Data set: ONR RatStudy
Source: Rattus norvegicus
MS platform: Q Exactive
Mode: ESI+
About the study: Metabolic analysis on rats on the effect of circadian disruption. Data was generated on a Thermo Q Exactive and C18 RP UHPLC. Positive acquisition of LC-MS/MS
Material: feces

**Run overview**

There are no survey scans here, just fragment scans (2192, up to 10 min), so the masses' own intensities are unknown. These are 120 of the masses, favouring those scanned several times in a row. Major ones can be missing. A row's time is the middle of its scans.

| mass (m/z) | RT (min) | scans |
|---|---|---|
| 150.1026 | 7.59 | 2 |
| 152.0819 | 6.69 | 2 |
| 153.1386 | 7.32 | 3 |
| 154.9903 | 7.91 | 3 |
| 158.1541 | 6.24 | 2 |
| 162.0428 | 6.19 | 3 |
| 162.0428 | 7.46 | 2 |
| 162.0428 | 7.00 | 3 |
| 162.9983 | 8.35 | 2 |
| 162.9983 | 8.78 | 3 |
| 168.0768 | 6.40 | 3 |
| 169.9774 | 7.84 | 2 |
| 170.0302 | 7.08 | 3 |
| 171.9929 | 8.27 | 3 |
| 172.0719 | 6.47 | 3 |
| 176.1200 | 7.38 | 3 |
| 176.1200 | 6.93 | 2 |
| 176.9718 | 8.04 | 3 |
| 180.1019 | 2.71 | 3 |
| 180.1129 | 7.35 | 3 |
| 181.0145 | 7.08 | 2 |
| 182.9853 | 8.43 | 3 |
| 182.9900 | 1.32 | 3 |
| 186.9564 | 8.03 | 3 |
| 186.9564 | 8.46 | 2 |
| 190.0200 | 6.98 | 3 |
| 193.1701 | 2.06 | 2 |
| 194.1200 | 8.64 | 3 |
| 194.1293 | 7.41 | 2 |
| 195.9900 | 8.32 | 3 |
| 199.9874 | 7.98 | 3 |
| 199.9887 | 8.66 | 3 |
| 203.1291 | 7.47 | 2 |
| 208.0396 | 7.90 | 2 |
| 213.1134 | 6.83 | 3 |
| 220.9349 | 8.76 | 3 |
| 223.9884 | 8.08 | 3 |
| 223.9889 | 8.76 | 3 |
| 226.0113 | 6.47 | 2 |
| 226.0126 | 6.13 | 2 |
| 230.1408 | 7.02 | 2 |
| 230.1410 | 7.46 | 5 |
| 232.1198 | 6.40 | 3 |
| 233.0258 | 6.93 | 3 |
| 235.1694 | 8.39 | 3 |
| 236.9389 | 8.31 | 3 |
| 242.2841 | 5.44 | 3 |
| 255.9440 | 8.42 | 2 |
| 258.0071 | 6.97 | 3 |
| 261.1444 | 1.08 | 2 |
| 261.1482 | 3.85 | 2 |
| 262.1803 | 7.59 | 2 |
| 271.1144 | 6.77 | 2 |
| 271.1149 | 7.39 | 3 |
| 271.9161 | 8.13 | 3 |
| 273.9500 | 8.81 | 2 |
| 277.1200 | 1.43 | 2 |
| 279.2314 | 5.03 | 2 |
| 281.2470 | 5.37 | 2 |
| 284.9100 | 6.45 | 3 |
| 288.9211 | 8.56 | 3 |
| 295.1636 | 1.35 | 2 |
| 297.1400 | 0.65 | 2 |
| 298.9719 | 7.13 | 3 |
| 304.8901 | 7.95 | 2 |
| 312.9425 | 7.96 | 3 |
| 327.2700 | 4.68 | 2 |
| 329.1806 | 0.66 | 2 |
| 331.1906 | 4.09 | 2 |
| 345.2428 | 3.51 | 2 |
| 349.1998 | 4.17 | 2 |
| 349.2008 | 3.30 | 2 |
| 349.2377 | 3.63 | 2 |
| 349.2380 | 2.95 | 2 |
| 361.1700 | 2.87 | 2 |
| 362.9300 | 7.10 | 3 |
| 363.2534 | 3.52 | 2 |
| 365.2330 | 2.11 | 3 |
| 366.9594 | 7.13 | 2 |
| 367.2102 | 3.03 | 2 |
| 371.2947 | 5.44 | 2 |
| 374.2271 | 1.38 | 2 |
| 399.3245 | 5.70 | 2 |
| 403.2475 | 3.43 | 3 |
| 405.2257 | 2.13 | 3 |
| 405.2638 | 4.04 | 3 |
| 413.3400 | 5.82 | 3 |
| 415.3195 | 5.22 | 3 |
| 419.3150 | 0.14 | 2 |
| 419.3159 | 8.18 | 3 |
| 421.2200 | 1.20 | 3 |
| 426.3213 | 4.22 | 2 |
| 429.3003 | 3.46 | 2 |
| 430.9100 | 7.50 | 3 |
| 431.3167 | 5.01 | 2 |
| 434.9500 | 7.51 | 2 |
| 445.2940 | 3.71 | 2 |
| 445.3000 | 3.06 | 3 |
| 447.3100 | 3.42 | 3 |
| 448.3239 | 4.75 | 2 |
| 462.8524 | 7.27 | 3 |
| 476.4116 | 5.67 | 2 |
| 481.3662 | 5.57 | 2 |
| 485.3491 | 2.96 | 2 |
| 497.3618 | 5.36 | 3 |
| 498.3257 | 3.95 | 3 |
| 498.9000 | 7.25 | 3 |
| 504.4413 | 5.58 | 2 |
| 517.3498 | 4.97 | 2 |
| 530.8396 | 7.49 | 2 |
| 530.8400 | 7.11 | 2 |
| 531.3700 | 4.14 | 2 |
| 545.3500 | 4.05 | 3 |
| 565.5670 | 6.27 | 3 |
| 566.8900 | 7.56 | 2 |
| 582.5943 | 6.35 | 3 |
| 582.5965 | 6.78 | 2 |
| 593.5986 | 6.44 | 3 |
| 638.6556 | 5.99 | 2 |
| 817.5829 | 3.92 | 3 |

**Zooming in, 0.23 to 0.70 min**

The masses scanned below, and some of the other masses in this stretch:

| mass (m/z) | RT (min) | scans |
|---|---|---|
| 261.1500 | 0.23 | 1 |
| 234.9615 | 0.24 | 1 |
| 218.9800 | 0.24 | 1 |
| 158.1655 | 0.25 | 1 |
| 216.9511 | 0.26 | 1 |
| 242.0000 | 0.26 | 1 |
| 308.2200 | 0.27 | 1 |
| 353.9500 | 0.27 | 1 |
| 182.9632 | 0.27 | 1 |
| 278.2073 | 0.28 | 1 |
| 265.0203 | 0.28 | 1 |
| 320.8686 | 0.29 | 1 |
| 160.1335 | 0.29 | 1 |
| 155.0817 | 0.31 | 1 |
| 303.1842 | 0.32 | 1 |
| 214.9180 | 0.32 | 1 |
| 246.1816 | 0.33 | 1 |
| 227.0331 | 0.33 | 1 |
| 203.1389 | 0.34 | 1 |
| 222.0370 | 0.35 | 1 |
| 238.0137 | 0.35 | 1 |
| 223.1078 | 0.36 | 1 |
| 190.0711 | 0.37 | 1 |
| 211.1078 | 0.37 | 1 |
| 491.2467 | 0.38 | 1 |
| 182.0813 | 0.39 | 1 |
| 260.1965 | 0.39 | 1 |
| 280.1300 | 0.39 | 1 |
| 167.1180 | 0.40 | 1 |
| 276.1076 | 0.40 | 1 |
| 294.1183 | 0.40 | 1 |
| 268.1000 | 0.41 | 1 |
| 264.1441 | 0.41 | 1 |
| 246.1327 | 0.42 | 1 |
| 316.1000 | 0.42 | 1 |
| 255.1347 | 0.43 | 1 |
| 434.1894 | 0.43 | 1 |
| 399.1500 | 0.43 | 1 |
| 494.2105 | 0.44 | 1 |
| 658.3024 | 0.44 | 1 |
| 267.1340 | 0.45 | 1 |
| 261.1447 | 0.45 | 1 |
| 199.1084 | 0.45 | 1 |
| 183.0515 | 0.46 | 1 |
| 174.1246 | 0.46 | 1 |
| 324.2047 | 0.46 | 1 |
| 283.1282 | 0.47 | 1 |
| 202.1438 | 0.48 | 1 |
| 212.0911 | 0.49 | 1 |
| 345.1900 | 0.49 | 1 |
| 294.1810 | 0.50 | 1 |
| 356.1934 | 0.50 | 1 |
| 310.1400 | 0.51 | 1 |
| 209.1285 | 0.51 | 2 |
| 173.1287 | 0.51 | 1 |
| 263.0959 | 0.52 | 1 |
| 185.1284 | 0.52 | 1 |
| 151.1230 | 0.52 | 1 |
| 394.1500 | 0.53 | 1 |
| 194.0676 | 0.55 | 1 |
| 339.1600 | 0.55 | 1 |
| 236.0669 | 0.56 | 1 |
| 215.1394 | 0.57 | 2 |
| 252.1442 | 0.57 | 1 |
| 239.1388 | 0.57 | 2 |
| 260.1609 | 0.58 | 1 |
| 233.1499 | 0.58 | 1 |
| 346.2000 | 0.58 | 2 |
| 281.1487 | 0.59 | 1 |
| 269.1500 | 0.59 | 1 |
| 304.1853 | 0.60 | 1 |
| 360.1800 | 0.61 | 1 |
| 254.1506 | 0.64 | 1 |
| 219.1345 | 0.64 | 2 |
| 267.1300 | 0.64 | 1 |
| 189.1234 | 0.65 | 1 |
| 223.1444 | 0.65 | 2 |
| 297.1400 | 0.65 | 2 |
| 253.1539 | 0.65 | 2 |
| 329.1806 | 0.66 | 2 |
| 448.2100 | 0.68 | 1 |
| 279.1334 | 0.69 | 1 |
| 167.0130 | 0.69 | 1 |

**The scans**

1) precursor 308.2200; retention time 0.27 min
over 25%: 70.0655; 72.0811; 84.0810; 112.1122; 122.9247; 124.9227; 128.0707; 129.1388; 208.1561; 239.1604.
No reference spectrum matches. No confident formula. Small ions: 129.1388 C7H17N2+, 112.1122 C7H14N+, 84.0810 C5H10N+, 72.0811 C4H10N+, 70.0655 C4H8N+. Commonly read as 84.0810 (lysine or pipecolate immonium), 70.0655 (proline immonium), though other structures fit.

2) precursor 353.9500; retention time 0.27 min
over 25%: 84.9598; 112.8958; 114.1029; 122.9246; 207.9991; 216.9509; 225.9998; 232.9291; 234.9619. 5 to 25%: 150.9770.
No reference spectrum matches. No confident formula.

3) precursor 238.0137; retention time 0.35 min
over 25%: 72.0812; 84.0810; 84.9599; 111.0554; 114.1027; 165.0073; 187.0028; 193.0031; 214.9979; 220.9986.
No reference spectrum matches. No confident formula.

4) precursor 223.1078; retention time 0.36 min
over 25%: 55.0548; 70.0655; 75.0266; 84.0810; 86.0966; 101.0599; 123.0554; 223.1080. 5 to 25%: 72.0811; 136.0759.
Likely formula C11H15N2O3 ([M]+, ion C11H15N2O3+). Estimated probability 0.73.
Annotated peaks: m/z 55.0548 C4H7+ loss of C7H8N2O3; m/z 70.0655 C4H8N+ loss of C7H7NO3; m/z 72.0811 C4H10N+ loss of C7H5NO3; m/z 84.0810 C5H10N+ loss of C6H5NO3; m/z 86.0966 C5H12N+ loss of C6H3NO3; m/z 101.0599 C5H9O2+ loss of C6H6N2O; m/z 123.0554 C6H7N2O+ loss of C5H8O2; m/z 136.0759 C8H10NO+ loss of C3H5NO2; m/z 223.1080 C11H15N2O3+ (precursor)
Chance of each structure for C11H15N2O3 [M]+: 5-(3-carbamoylpyridin-1-ium-1-yl)pentanoic acid, NC(=O)c1ccc[n+](CCCCC(=O)O)c1: 40%; 5-(4-carbamoylpyridin-1-ium-1-yl)pentanoic acid, NC(=O)c1cc[n+](CCCCC(=O)O)cc1: 4%; other: 56%

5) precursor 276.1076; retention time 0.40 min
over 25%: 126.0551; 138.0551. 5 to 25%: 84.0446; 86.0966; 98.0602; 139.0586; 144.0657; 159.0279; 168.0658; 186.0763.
[M+H-H2O]+ of C11H19NO8, probably N-Acetylmuramic Acid, CC(=O)NC1C(O)OC(CO)C(O)C1OC(C)C(=O)O. Estimated probability 0.75. Likely class: Organooxygen compounds.
Annotated peaks: m/z 84.0446 C4H6NO+ loss of C7H12O6; m/z 86.0966 C5H12N+ loss of C6H6O7; m/z 98.0602 C5H8NO+ loss of C6H10O6; m/z 126.0551 C6H8NO2+ loss of C5H10O5; m/z 138.0551 C7H8NO2+ loss of C4H10O5; m/z 144.0657 C6H10NO3+ loss of C5H8O4; m/z 159.0279 C6H7O5+ loss of C5H11NO2; m/z 168.0658 C8H10NO3+ loss of C3H8O4; m/z 186.0763 C8H12NO4+ loss of C3H6O3
Chance of each structure: N-Acetylmuramic Acid, CC(=O)NC1C(O)OC(CO)C(O)C1OC(C)C(=O)O as [M+H-H2O]+: 75%; CC(O)=NC1C2OCC(O2)C(O)C1OC(C)C(=O)O as [M+H]+: 13%; other: 12%

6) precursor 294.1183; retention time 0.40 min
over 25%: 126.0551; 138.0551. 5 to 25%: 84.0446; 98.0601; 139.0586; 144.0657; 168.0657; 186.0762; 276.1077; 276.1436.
Comes out with scan 5, and together they fit one molecule, C11H19NO8, as [M+H-H2O]+ there and [M+H]+ here. [M+H]+, C11H19NO8, CC(=O)NC1C(O)OC(CO)C(O)C1OC(C)C(=O)O, N-Acetylmuramic Acid [level 2] Stereochemistry is not determined. Class: Organic oxygen compounds > Organooxygen compounds.
Annotated peaks: m/z 84.0446 C4H6NO+; m/z 98.0601 C5H8NO+ loss of C6H12O7; m/z 126.0551 C6H8NO2+ loss of C5H12O6; m/z 138.0551 C7H8NO2+; m/z 144.0657 C6H10NO3+ loss of C5H10O5; m/z 168.0657 C8H10NO3+; m/z 186.0762 C8H12NO4+ loss of C3H8O4; m/z 276.1077 C11H18NO7+ loss of H2O

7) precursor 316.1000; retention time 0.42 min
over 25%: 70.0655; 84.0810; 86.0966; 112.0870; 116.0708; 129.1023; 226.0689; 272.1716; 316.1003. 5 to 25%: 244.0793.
[M+Na]+ of C11H19NO8; a weak lead is N-Acetylmuramic Acid, CC(=O)NC1C(O)OC(CO)C(O)C1OC(C)C(=O)O or something close to it. Estimated probability 0.67.
Annotated peaks: m/z 70.0655 C4H8N+; m/z 84.0810 C5H10N+; m/z 86.0966 C5H12N+; m/z 116.0708 C5H10NO2+; m/z 226.0689 C8H13NNaO5+ loss of C3H6O3; m/z 244.0793 C8H15NNaO6+ loss of C3H4O2; m/z 316.1003 C11H19NNaO8+ (precursor)
Chance of each structure for C11H19NO8 [M+Na]+: N-Acetylmuramic Acid, CC(=O)NC1C(O)OC(CO)C(O)C1OC(C)C(=O)O: 68%; other: 32%

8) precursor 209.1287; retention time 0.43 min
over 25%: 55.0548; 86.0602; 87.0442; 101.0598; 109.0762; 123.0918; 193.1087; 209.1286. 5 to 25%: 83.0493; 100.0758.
Composition C11H17N2O2+; not identified further. Estimated probability 0.97.
Annotated peaks: m/z 55.0548 C4H7+ loss of C7H10N2O2; m/z 83.0493 C5H7O+ loss of C6H10N2O; m/z 86.0602 C4H8NO+ loss of C7H9NO; m/z 87.0442 C4H7O2+ loss of C7H10N2; m/z 100.0758 C5H10NO+ loss of C6H7NO; m/z 101.0598 C5H9O2+ loss of C6H8N2; m/z 109.0762 C6H9N2+ loss of C5H8O2; m/z 123.0918 C7H11N2+ loss of C4H6O2; m/z 193.1087 C11H15NO2+•; m/z 209.1286 C11H17N2O2+ (precursor)

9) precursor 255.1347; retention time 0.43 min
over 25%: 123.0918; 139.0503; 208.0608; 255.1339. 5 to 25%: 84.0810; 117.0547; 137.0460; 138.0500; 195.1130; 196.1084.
Tentative composition C12H19N2O4+. This scan alone may not settle the call. Estimated probability 0.65.
Annotated peaks: m/z 84.0810 C5H10N+ loss of C7H9NO4; m/z 117.0547 C5H9O3+ loss of C7H10N2O; m/z 123.0918 C7H11N2+ loss of C5H8O4; m/z 139.0503 C6H7N2O2+ loss of C6H12O2; m/z 195.1130 C10H15N2O2+ loss of C2H4O2; m/z 196.1084 C11H16O3+•; m/z 255.1339 C12H19N2O4+ (precursor)

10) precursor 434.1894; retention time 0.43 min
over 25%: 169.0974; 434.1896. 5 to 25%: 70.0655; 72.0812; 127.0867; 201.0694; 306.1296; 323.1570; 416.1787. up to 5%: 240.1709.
Likely formula C17H31N5O4S2 ([M+H]+, ion C17H32N5O4S2+). Estimated probability 0.87. Likely class: Carboxylic acids and derivatives.
Annotated peaks: m/z 70.0655 C4H8N+; m/z 72.0812 C4H10N+; m/z 127.0867 C6H11N2O+; m/z 169.0974 C8H13N2O2+; m/z 240.1709 C12H22N3O2+ loss of C5H10N2O2S2; m/z 306.1296 C12H24N3O2S2+ loss of C5H8N2O2; m/z 323.1570 C12H27N4O2S2+ loss of C5H5NO2; m/z 416.1787 C17H30N5O3S2+ loss of H2O; m/z 434.1896 C17H32N5O4S2+ (precursor)

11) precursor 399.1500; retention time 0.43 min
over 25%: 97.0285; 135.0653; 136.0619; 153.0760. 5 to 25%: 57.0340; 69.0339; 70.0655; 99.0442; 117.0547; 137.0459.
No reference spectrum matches. No confident formula. Small ions: 117.0547 C5H9O3+, 70.0655 C4H8N+, 69.0339 C4H5O+, 57.0340 C3H5O+.

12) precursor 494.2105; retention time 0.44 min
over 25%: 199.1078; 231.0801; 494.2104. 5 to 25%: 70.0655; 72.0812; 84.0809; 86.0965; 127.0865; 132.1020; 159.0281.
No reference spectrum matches. Tentative formulas, best first: C27H32N3O4S+, score 0.22. Small ions: 86.0965 C5H12N+, 84.0809 C5H10N+, 72.0812 C4H10N+, 70.0655 C4H8N+. Commonly read as 86.0965 (leucine or isoleucine immonium), 84.0809 (lysine or pipecolate immonium), 70.0655 (proline immonium), though other structures fit.

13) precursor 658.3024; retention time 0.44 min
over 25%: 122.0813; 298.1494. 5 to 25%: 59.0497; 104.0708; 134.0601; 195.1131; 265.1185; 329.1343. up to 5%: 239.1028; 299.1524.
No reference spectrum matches. Tentative formulas, best first: C26H48N3O16+, score 0.08. Small ions: 122.0813 C4H12NO3+, 104.0708 C4H10NO2+, 59.0497 C3H7O+.

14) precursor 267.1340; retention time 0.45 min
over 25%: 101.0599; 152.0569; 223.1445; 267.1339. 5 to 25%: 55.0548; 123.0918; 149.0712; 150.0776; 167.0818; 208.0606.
Tentative composition C13H19N2O4+. This spectrum alone may not be enough to confirm it. Estimated probability 0.70.
Annotated peaks: m/z 55.0548 C4H7+; m/z 101.0599 C5H9O2+ loss of C8H10N2O2; m/z 123.0918 C7H11N2+ loss of C6H8O4; m/z 149.0712 C8H9N2O+ loss of C5H10O3; m/z 167.0818 C8H11N2O2+ loss of C5H8O2; m/z 208.0606 C10H10NO4+ loss of C3H9N; m/z 223.1445 C12H19N2O2+ loss of CO2; m/z 267.1339 C13H19N2O4+ (precursor)
Chance of each structure for C13H18N2O4 [M+H]+: 2-(4-aminobutanoylamino)-3-(4-hydroxyphenyl)propanoic acid, NCCCC(=O)NC(Cc1ccc(O)cc1)C(=O)O: 15%; CC(CC(N)=O)NC(Cc1ccc(O)cc1)C(=O)O: 5%; other: 80%

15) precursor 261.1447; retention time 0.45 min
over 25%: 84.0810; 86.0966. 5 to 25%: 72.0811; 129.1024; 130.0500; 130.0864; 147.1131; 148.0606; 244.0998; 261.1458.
[M+H]+ of C11H20N2O5. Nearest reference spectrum Leu-Glu, NC(CC(C)C)C(=O)NC(CCC(=O)O)C(=O)O; the fit is partial, so an isomer is as likely. Belongs to Carboxylic acids and derivatives.
Annotated peaks: m/z 72.0811 C4H10N+ loss of C7H11NO5; m/z 84.0810 C5H10N+ loss of C6H11NO5; m/z 86.0966 C5H12N+ loss of C6H9NO5; m/z 129.1024 C6H13N2O+ loss of C5H8O4; m/z 130.0500 C5H8NO3+ loss of C6H13NO2; m/z 130.0864 C6H12NO2+ loss of C5H9NO3; m/z 147.1131 C6H15N2O2+ loss of C5H6O3; m/z 148.0606 C5H10NO4+ loss of C6H11NO; m/z 261.1458 C11H21N2O5+ (precursor)

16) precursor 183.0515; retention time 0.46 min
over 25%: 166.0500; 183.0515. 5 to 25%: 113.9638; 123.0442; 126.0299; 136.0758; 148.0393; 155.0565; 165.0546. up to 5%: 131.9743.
Composition C6H7N4O3+; not identified further.

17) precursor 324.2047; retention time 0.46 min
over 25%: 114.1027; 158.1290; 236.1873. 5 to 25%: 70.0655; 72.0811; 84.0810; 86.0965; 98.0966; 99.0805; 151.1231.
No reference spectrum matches. No confident formula. Small ions: 151.1231 C9H15N2+, 98.0966 C6H12N+, 86.0965 C5H12N+, 84.0810 C5H10N+, 72.0811 C4H10N+, 70.0655 C4H8N+. Commonly read as 84.0810 (lysine or pipecolate immonium), though other structures fit.

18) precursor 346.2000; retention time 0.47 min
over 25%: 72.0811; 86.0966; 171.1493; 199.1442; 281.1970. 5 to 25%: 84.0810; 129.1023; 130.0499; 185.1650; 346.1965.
[M+H]+ of C15H27N3O6; a weak lead is Val-Val-Glu, CC(C)C(N)C(=O)NC(C(=O)NC(CCC(=O)O)C(=O)O)C(C)C or something close to it. Estimated probability 0.51.
Annotated peaks: m/z 72.0811 C4H10N+; m/z 84.0810 C5H10N+; m/z 86.0966 C5H12N+; m/z 129.1023 C6H13N2O+; m/z 130.0499 C5H8NO3+; m/z 171.1493 C9H19N2O+ loss of C6H9NO5; m/z 185.1650 C10H21N2O+ loss of C5H7NO5; m/z 199.1442 C10H19N2O2+ loss of C5H9NO4; m/z 346.1965 C15H28N3O6+ (precursor)

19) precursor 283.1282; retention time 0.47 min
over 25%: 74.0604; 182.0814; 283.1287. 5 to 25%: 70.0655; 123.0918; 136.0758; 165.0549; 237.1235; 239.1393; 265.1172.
Comes out with scan 15, and the two masses fit one molecule, C11H20N2O5, as [M+H]+ there and [M+Na]+ here. From this scan alone: [M+H]+ of C13H18N2O5; probably Thr-Tyr, CC(O)C(N)C(=O)NC(Cc1ccc(O)cc1)C(=O)O or a near isomer. Estimated probability 0.74. Likely class: Carboxylic acids and derivatives.
Annotated peaks: m/z 70.0655 C4H8N+; m/z 74.0604 C3H8NO+; m/z 123.0918 C7H11N2+ loss of C6H8O5; m/z 136.0758 C8H10NO+ loss of C5H9NO4; m/z 165.0549 C9H9O3+ loss of C4H10N2O2; m/z 182.0814 C9H12NO3+ loss of C4H7NO2; m/z 237.1235 C12H17N2O3+ loss of CH2O2; m/z 239.1393 C12H19N2O3+ loss of CO2; m/z 265.1172 C13H17N2O4+ loss of H2O; m/z 283.1287 C13H19N2O5+ (precursor)

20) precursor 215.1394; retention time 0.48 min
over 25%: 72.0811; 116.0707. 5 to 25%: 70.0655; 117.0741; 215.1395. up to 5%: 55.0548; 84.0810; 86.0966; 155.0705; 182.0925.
Neutral formula C10H18N2O3 ([M+H]+); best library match Valylproline, SMILES CC(C)C(N)C(=O)N1CCCC1C(=O)O. Compound class: Carboxylic acids and derivatives.
Annotated peaks: m/z 55.0548 C4H7+ loss of C6H12N2O3; m/z 70.0655 C4H8N+ pyrrolinium (proline/pyrrolidine immonium); m/z 72.0811 C4H10N+ valine immonium; m/z 84.0810 C5H10N+ loss of C5H9NO3; m/z 86.0966 C5H12N+ loss of C5H7NO3; m/z 116.0707 C5H10NO2+ (*N1CCCC1C(=O)O); m/z 215.1395 C10H19N2O3+ (precursor)

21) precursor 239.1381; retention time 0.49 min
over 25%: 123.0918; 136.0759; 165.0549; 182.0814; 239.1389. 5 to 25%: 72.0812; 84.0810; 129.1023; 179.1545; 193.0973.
[M+H]+ of C12H18N2O3; a weak lead is NCCCNC(Cc1ccc(O)cc1)C(=O)O or something close to it. Estimated probability 0.50.
Annotated peaks: m/z 72.0812 C4H10N+ loss of C8H9NO3; m/z 84.0810 C5H10N+ loss of C7H9NO3; m/z 123.0918 C7H11N2+ loss of C5H8O3; m/z 129.1023 C6H13N2O+ loss of C6H6O2; m/z 136.0759 C8H10NO+ loss of C4H9NO2; m/z 165.0549 C9H9O3+ loss of C3H10N2; m/z 182.0814 C9H12NO3+ loss of C3H7N; m/z 193.0973 C10H13N2O2+ loss of C2H6O; m/z 239.1389 C12H19N2O3+ (precursor)
Chance of each structure for C12H18N2O3 [M+H]+: NCCCNC(Cc1ccc(O)cc1)C(=O)O: 38%; other: 62%

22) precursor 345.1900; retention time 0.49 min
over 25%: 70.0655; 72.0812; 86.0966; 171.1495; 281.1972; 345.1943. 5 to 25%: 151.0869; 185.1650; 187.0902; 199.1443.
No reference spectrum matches. No confident formula. Small ions: 86.0966 C5H12N+, 72.0812 C4H10N+, 70.0655 C4H8N+. Commonly read as 86.0966 (leucine or isoleucine immonium), 70.0655 (proline immonium), though other structures fit.

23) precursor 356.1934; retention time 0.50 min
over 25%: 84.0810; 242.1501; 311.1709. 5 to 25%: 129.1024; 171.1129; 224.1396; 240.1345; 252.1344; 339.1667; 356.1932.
Tentative composition C15H26N5O5+. This scan alone may not settle the call. Estimated probability 0.52.
Annotated peaks: m/z 84.0810 C5H10N+; m/z 129.1024 C6H13N2O+; m/z 171.1129 C8H15N2O2+ loss of C7H11N3O3; m/z 224.1396 C11H18N3O2+ loss of C4H8N2O3; m/z 240.1345 C11H18N3O3+ loss of C4H8N2O2; m/z 242.1501 C11H20N3O3+ loss of C4H6N2O2; m/z 252.1344 C12H18N3O3+ loss of C3H8N2O2; m/z 311.1709 C14H23N4O4+ loss of CH3NO; m/z 339.1667 C15H23N4O5+ loss of NH3; m/z 356.1932 C15H26N5O5+ (precursor)

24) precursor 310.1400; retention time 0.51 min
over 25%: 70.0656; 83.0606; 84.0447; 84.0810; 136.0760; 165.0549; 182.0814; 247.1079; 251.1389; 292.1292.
[M+H]+ of C14H19N3O5; probably Gln-Tyr, NC(=O)CCC(N)C(=O)NC(Cc1ccc(O)cc1)C(=O)O or a near isomer. Estimated probability 0.71. Likely class: Carboxylic acids and derivatives.
Annotated peaks: m/z 70.0656 C4H8N+; m/z 83.0606 C4H7N2+; m/z 84.0447 C4H6NO+; m/z 84.0810 C5H10N+; m/z 136.0760 C8H10NO+ loss of C6H10N2O4; m/z 165.0549 C9H9O3+ loss of C5H11N3O2; m/z 182.0814 C9H12NO3+ loss of C5H8N2O2; m/z 247.1079 C13H15N2O3+ loss of CH5NO2; m/z 251.1389 C13H19N2O3+ loss of CHNO2; m/z 292.1292 C14H18N3O4+ loss of H2O

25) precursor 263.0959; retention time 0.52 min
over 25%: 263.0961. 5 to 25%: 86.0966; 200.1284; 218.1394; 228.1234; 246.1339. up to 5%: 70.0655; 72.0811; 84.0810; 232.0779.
Tentative composition C12H15N4OS+. This scan alone may not settle the call.

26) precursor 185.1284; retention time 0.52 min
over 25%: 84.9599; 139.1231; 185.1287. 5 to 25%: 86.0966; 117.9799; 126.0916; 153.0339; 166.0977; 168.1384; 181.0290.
Tentative composition C9H17N2O2+.

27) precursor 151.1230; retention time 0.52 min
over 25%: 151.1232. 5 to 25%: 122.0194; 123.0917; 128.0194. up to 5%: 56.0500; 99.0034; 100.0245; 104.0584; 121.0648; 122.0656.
Composition C9H15N2+; not identified further.

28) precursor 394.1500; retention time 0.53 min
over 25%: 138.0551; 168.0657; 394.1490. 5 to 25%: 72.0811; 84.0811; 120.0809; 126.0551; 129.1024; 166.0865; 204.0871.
Tentative composition C19H24NO8+. Estimated probability 0.55. Likely class: Organooxygen compounds.
Annotated peaks: m/z 72.0811 C4H10N+; m/z 84.0811 C5H10N+; m/z 120.0809 C8H10N+; m/z 126.0551 C6H8NO2+; m/z 138.0551 C7H8NO2+; m/z 166.0865 C9H12NO2+; m/z 168.0657 C8H10NO3+; m/z 204.0871 C8H14NO5+ loss of C11H10O3; m/z 394.1490 C19H24NO8+ (precursor)
Chance of each structure for C19H25NO9 [M+H-H2O]+: COC(=O)C=Cc1ccc(OC2OC(CO)C(O)C(O)C2NC(C)=O)c(OC)c1: 20%; other: 80%

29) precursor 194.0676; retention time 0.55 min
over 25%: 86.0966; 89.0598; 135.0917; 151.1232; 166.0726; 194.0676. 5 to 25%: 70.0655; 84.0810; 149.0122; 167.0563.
Tentative composition C7H8N5O2+.

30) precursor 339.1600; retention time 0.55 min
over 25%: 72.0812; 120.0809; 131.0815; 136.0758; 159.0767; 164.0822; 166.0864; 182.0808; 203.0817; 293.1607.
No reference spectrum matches. No confident formula. Small ions: 120.0809 C8H10N+, 72.0812 C4H10N+. Commonly read as 120.0809 (phenylalanine immonium), though other structures fit.

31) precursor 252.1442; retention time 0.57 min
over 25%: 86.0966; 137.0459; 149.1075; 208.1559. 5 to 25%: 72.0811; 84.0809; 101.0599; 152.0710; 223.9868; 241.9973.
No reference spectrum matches. No confident formula. Neutral losses: C6H12O6 to 72.0811. Small ions: 86.0966 C5H12N+, 84.0809 C5H10N+, 72.0811 C4H10N+. Commonly read as 86.0966 (leucine or isoleucine immonium), 84.0809 (lysine or pipecolate immonium), though other structures fit.

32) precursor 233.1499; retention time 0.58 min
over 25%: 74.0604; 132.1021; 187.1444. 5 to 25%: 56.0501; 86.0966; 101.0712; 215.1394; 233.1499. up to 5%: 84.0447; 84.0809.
Likely formula C10H20N2O4 ([M+H]+, ion C10H21N2O4+). Estimated probability 0.97. Likely class: Carboxylic acids and derivatives.
Annotated peaks: m/z 56.0501 C3H6N+ loss of C7H15NO4; m/z 74.0604 C3H8NO+ loss of C7H13NO3; m/z 84.0447 C4H6NO+ loss of C6H15NO3; m/z 84.0809 C5H10N+ loss of C5H11NO4; m/z 86.0966 C5H12N+ loss of C5H9NO4; m/z 101.0712 C4H9N2O+ loss of C6H12O3; m/z 132.1021 C6H14NO2+ loss of C4H7NO2; m/z 187.1444 C9H19N2O2+ loss of CH2O2; m/z 215.1394 C10H19N2O3+ loss of H2O; m/z 233.1499 C10H21N2O4+ (precursor)

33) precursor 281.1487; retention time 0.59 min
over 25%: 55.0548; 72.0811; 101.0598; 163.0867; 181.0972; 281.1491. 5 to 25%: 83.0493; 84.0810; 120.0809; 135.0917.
Tentative composition C14H21N2O4+. This scan alone may not settle the call. Estimated probability 0.72.
Annotated peaks: m/z 55.0548 C4H7+; m/z 72.0811 C4H10N+; m/z 83.0493 C5H7O+ loss of C9H14N2O3; m/z 84.0810 C5H10N+ loss of C9H11NO4; m/z 101.0598 C5H9O2+ loss of C9H12N2O2; m/z 120.0809 C8H10N+ loss of C6H11NO4; m/z 135.0917 C8H11N2+ loss of C6H10O4; m/z 163.0867 C9H11N2O+ loss of C5H10O3; m/z 181.0972 C9H13N2O2+ loss of C5H8O2; m/z 281.1491 C14H21N2O4+ (precursor)
Chance of each structure for C14H20N2O4 [M+H]+: Val-Tyr, CC(C)C(N)C(=O)NC(Cc1ccc(O)cc1)C(=O)O: 9%; CCCC(N)C(=O)NC(Cc1ccc(O)cc1)C(=O)O: 4%; other: 87%

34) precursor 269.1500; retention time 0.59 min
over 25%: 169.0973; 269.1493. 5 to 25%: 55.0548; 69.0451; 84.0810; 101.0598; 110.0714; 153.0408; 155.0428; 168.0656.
Tentative composition C13H21N2O4+. This spectrum alone may not be enough to confirm it. Estimated probability 0.55.
Annotated peaks: m/z 55.0548 C4H7+; m/z 69.0451 C3H5N2+; m/z 84.0810 C5H10N+ loss of C8H11NO4; m/z 101.0598 C5H9O2+ loss of C8H12N2O2; m/z 168.0656 C8H10NO3+ loss of C5H11NO; m/z 169.0973 C8H13N2O2+ loss of C5H8O2; m/z 269.1493 C13H21N2O4+ (precursor)

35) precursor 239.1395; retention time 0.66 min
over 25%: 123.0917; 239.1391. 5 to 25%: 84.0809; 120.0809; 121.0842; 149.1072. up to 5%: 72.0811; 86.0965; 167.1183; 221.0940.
Likely formula C12H18N2O3 ([M+H]+, ion C12H19N2O3+). Estimated probability 0.70.
Annotated peaks: m/z 72.0811 C4H10N+ loss of C8H9NO3; m/z 84.0809 C5H10N+ loss of C7H9NO3; m/z 86.0965 C5H12N+ loss of C7H7NO3; m/z 120.0809 C8H10N+ loss of C4H9NO3; m/z 123.0917 C7H11N2+ loss of C5H8O3; m/z 149.1072 C9H13N2+ loss of C3H6O3; m/z 167.1183 C9H15N2O+ loss of C3H4O2; m/z 239.1391 C12H19N2O3+ (precursor)

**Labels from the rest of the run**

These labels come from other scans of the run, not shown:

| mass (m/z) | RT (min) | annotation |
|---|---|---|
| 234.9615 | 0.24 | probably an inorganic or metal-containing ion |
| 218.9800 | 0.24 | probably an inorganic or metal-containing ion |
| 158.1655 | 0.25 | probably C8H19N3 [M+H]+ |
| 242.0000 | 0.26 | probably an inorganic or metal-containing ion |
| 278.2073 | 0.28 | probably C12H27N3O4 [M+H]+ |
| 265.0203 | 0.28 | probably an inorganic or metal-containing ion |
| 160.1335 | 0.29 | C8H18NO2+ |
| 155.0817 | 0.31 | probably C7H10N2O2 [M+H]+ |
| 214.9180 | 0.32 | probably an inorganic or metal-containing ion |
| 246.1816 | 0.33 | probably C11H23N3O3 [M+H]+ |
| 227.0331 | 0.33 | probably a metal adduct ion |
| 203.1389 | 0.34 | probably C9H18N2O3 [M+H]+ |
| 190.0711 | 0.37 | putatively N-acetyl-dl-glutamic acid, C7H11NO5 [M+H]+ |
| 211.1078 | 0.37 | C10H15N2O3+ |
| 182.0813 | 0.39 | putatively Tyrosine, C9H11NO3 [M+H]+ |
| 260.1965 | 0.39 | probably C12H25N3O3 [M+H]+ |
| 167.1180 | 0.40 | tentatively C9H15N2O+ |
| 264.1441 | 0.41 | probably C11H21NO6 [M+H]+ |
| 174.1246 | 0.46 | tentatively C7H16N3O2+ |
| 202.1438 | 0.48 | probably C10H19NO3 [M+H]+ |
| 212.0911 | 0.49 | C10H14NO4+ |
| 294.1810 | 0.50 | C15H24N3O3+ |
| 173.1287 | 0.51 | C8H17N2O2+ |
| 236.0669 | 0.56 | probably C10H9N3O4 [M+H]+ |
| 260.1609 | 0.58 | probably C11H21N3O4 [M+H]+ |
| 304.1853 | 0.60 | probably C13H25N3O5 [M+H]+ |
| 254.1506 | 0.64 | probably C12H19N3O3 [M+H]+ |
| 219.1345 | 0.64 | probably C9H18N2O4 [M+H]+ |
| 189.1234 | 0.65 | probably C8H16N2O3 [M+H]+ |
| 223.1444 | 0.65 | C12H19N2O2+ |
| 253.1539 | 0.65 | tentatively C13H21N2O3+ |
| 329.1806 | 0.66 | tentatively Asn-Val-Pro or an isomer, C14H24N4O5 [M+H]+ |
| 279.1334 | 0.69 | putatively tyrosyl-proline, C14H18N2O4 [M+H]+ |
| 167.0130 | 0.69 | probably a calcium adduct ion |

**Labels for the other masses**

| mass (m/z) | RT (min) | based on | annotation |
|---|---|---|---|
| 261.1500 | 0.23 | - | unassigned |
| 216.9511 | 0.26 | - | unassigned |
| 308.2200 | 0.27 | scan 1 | unassigned |
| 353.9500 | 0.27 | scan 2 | unassigned |
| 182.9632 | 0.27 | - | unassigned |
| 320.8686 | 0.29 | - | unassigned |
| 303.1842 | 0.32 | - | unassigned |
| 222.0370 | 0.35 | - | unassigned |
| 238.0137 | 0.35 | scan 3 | unassigned |
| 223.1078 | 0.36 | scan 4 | probably C11H15N2O3 [M]+ |
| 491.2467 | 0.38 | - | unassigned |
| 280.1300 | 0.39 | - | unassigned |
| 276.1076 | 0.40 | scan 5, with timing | probably [M+H-H2O]+ of the molecule that gives 294.1183 (putatively N-Acetylmuramic Acid) |
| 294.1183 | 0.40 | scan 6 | putatively N-Acetylmuramic Acid, C11H19NO8 [M+H]+ |
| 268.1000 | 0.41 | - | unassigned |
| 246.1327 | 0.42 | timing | probably [M+H-H2O]+ of the molecule that gives 264.1441 (C11H21NO6) |
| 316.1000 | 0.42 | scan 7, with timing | probably [M+Na]+ of the molecule that gives 294.1183 (putatively N-Acetylmuramic Acid) |
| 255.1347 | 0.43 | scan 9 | tentatively C12H19N2O4+ |
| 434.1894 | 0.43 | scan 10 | probably C17H31N5O4S2 [M+H]+ |
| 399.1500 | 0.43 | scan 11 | unassigned |
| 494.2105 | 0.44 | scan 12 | unassigned |
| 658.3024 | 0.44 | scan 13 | unassigned |
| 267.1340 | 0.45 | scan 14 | tentatively C13H19N2O4+ |
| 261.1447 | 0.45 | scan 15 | tentatively Leu-Glu or an isomer, C11H20N2O5 [M+H]+ |
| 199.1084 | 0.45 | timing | probably [M+NH4]+ of the molecule that gives 182.0813 (putatively Tyrosine) |
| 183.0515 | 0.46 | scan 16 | probably C6H7N4O3+ |
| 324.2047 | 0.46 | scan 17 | unassigned |
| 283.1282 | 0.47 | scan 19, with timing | likely Thr-Tyr or an isomer, C13H18N2O5 [M+H]+, though it may just be [M+Na]+ of the molecule that gives 261.1447 (tentatively Leu-Glu or an isomer) |
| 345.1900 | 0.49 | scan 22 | unassigned |
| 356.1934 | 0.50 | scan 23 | tentatively C15H26N5O5+ |
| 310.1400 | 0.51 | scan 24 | likely Gln-Tyr or an isomer, C14H19N3O5 [M+H]+ |
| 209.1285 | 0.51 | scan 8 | C11H17N2O2+ |
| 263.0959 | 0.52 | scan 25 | tentatively C12H15N4OS+ |
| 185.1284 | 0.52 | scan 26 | tentatively C9H17N2O2+ |
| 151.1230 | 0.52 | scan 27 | probably C9H15N2+ |
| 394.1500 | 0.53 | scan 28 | tentatively C19H24NO8+ |
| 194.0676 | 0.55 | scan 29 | tentatively C7H8N5O2+ |
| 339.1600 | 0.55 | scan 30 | unassigned |
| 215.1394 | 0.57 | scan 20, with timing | putatively Valylproline, C10H18N2O3 [M+H]+, though it may just be [M+H-H2O]+ of the molecule that gives 233.1499 (C10H20N2O4) |
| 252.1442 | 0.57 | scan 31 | unassigned |
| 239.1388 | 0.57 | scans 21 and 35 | tentatively NCCCNC(Cc1ccc(O)cc1)C(=O)O or an isomer, C12H18N2O3 [M+H]+ |
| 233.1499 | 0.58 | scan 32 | probably C10H20N2O4 [M+H]+ |
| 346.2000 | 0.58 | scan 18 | tentatively Val-Val-Glu or an isomer, C15H27N3O6 [M+H]+ |
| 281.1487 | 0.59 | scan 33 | tentatively C14H21N2O4+ |
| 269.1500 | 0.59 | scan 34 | tentatively C13H21N2O4+ |
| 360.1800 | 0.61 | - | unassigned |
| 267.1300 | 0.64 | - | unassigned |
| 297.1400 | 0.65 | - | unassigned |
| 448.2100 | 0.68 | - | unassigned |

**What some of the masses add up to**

- At 0.39 min, 2 masses probably come from one molecule, putatively Tyrosine (C9H11NO3): 182.0813 [M+H]+ and 199.1084 [M+NH4]+.
- At 0.40 min, 3 masses probably come from one molecule, putatively N-Acetylmuramic Acid (C11H19NO8): 294.1183 [M+H]+, 316.1000 [M+Na]+ and 276.1076 [M+H-H2O]+.
- At 0.41 min, 2 masses probably come from one molecule, C11H21NO6: 264.1441 [M+H]+ and 246.1327 [M+H-H2O]+.